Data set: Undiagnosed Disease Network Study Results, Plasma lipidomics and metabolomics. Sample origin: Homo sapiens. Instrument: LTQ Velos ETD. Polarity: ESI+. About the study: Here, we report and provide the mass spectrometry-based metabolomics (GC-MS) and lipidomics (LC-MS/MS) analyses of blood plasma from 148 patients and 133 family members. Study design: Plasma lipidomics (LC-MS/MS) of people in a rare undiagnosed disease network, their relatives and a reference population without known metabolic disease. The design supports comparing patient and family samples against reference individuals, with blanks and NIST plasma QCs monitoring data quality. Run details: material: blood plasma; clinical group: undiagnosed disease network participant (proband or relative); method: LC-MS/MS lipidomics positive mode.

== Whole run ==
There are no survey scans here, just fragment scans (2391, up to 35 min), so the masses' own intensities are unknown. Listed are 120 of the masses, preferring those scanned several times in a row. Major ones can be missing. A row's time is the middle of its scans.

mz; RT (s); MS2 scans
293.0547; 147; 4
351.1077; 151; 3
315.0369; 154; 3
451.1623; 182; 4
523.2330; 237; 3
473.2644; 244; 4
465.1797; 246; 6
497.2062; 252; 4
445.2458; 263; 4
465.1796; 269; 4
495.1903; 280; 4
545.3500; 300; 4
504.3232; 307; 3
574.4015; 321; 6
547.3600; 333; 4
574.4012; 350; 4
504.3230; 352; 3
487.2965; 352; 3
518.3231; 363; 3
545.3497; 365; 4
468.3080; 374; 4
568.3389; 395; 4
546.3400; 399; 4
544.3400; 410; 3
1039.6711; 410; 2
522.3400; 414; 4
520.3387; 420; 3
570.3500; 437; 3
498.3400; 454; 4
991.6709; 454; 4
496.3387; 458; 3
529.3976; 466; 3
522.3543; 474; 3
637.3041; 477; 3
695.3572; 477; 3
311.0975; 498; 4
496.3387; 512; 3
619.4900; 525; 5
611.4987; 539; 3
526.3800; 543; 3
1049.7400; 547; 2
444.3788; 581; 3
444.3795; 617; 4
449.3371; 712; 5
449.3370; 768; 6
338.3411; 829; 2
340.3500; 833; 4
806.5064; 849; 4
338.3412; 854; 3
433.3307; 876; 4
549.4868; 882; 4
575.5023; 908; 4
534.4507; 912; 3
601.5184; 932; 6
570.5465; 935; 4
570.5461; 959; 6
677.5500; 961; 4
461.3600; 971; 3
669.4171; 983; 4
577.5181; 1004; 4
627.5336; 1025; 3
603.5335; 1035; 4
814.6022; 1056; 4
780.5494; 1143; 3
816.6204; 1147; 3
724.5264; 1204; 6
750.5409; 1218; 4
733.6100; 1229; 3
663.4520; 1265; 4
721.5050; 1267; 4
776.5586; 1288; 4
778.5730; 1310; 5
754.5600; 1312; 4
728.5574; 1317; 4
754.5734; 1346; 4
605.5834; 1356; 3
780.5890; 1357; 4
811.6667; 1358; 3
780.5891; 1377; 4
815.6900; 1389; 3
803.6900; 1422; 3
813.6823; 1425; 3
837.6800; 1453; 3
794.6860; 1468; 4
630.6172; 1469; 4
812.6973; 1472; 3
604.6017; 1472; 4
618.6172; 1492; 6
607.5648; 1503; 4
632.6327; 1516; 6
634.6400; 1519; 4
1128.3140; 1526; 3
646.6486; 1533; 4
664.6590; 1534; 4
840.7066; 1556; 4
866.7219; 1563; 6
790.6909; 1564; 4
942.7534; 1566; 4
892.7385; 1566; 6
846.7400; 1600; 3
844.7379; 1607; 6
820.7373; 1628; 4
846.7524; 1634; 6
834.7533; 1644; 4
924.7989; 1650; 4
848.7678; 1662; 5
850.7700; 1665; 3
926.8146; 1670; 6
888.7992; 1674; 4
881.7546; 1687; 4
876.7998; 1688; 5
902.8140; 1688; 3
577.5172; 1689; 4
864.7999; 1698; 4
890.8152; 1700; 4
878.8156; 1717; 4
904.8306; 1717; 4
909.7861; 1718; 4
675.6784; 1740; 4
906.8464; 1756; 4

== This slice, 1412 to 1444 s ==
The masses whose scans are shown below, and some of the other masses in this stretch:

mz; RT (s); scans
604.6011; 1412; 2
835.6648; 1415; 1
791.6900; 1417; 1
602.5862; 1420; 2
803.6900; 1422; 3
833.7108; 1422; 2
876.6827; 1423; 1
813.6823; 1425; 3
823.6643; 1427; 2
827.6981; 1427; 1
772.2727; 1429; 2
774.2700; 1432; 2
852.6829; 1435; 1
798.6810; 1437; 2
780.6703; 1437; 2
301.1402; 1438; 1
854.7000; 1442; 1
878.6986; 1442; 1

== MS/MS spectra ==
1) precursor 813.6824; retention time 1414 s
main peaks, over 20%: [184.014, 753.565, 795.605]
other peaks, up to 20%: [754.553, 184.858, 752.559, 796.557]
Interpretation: A weak lead: SM 42:2;O2, C47H93N2O6P, [M+H]+.

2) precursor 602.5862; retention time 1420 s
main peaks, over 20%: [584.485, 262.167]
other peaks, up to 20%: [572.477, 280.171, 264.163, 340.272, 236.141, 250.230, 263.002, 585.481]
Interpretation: Composition C40H76NO2+; not identified further. A better scan would help confirm this. Some main peaks are unassigned, so the spectrum may be mixed.

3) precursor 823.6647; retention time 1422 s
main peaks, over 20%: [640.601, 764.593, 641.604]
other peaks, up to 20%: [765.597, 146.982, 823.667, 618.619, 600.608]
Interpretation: C46H93N2NaO6P+; most likely C46H93N2O6P as [M+Na]+. No structure assigned. Likely class: Sphingolipids.
Annotated peaks: 146.982 = C2H5NaO4P+ | 764.593 = C43H84NNaO6P+ loss of C3H9N | 823.667 = C46H93N2NaO6P+ (precursor)

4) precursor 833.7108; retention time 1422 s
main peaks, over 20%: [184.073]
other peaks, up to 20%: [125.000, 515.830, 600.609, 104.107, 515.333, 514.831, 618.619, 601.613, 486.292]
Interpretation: A weak lead: SM 42:0;O3, C47H97N2O7P, [M+H]+. A better scan would help confirm this.
Annotated peaks: 125.000 = C2H6O4P+ | 184.073 = C5H15NO4P+

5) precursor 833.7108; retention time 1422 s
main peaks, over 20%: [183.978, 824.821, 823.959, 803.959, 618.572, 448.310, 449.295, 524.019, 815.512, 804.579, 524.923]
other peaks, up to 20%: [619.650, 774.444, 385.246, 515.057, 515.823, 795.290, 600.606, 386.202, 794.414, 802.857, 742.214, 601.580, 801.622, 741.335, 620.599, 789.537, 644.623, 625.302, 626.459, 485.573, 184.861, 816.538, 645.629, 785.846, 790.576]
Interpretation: Tentative composition C47H98N2O7P+. A better scan would help confirm this.

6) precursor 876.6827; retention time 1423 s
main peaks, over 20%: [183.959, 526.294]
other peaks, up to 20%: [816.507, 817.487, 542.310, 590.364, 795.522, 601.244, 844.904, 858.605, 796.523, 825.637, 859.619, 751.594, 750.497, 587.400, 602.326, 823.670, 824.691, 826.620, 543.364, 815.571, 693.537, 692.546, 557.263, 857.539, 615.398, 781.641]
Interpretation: Tentative composition C52H95NO7P+. A better scan would help confirm this. Some main peaks are unassigned, so the spectrum may be mixed.

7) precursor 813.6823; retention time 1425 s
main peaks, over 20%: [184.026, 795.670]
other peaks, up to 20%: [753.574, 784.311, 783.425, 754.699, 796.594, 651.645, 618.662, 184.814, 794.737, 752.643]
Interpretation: Tentative composition C47H94N2O6P+. A better scan would help confirm this.

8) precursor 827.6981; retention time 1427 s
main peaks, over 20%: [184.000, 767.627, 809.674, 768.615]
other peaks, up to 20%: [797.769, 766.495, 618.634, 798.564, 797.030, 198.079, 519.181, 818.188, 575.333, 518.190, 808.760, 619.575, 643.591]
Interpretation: A weak lead: SM 43:2;O2, C48H95N2O6P, [M+H]+. A better scan would help confirm this.
Annotated peaks: 184.000 = C3H7NO6P+

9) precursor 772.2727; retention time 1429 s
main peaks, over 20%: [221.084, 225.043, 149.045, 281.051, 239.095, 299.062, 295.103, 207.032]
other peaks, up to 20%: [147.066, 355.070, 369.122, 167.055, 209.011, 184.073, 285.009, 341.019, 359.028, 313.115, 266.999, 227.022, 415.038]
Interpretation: Fragments with one fitting formula: 149.045 C5H9O5+, 147.066 C6H11O4+.

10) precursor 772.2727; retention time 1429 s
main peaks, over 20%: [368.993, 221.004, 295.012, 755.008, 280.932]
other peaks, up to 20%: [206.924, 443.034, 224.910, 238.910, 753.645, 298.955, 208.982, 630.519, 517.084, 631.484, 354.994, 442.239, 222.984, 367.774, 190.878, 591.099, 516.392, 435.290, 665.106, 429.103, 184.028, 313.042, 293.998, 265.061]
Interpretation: Reads as siloxane background ion. A better scan would help confirm this.

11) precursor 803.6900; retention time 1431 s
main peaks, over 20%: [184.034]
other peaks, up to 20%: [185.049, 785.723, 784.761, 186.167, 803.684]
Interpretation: Tentative composition C46H94N2O6P+. What was isolated is the M+2 isotope of that ion.

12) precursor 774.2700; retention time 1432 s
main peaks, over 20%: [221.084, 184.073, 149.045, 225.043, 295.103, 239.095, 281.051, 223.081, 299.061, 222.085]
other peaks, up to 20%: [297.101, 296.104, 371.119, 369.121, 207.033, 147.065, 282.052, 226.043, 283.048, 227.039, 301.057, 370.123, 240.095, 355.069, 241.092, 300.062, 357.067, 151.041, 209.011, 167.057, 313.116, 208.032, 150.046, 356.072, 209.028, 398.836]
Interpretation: Fragments with one fitting formula: 149.045 C5H9O5+, 147.065 C6H11O4+.

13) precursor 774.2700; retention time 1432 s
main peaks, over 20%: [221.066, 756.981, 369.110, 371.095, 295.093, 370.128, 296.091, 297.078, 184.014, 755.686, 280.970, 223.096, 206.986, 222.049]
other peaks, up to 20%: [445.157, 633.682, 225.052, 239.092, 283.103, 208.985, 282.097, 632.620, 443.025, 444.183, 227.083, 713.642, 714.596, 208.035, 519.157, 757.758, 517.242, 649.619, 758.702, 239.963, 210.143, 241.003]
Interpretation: Reads as siloxane background ion. A better scan would help confirm this.

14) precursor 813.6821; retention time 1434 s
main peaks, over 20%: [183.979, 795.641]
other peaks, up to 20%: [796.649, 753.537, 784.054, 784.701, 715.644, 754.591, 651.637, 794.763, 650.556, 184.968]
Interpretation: C47H94N2O6P+; most likely C47H93N2O6P as [M+H]+. No structure assigned. Likely class: Sphingolipids.

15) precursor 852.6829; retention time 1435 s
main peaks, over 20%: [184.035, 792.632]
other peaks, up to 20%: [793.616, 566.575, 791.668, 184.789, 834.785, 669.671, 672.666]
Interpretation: Tentative composition C50H95NO7P+. A better scan would help confirm this.

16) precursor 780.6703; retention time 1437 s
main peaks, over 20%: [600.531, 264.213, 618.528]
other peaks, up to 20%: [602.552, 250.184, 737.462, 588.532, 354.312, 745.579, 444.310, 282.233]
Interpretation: C47H90NO7+; most likely C47H91NO8 as [M+H-H2O]+. No structure assigned. A better scan would help confirm this.
Annotated peaks: 602.552 = C39H72NO3+ loss of C8H18O4 | 618.528 = C35H72NO7+ loss of C12H18

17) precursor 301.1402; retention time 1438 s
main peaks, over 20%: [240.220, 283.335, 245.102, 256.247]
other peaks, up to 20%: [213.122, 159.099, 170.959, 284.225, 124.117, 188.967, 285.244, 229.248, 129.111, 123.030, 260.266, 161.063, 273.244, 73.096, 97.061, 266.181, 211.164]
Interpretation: Composition C16H22NaO4+; not identified further. This ion alone may not settle the call.

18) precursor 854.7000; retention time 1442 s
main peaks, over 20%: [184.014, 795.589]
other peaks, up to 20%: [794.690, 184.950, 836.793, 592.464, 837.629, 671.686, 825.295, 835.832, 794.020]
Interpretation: Tentative composition C50H97NO7P+. A better scan would help confirm this.

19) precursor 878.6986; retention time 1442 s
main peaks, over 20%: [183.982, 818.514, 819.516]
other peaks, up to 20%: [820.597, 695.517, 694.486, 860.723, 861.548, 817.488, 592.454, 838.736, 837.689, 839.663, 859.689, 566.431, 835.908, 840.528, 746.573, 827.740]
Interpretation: Tentative composition C52H97NO7P+. A better scan would help confirm this. Some main peaks are unassigned, so the spectrum may be mixed.

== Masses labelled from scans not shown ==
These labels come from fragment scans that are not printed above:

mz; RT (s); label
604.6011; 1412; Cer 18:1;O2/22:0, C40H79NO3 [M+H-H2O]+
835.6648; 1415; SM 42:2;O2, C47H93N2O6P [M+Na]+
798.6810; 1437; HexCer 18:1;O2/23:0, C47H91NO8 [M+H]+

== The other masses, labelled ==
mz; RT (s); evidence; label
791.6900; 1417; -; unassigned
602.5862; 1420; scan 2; probably C40H76NO2+ (the spectrum may be mixed)
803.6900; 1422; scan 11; perhaps an isotope peak of C46H94N2O6P+
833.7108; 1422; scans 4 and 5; tentatively SM 42:0;O3, C47H97N2O7P [M+H]+
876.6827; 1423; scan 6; tentatively C52H95NO7P+ (the spectrum may be mixed)
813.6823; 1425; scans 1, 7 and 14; tentatively SM 42:2;O2, C47H93N2O6P [M+H]+
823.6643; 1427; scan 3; probably C46H93N2O6P [M+Na]+
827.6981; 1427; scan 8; tentatively SM 43:2;O2, C48H95N2O6P [M+H]+
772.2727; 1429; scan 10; probably a siloxane background ion
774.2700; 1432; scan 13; probably a siloxane background ion
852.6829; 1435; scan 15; tentatively C50H95NO7P+
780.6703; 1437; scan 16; probably C47H91NO8 [M+H-H2O]+
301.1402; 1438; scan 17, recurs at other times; probably C16H22NaO4+ (perhaps background, or a peak's tail)
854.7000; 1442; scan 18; tentatively C50H97NO7P+
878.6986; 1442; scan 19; tentatively C52H97NO7P+ (the spectrum may be mixed)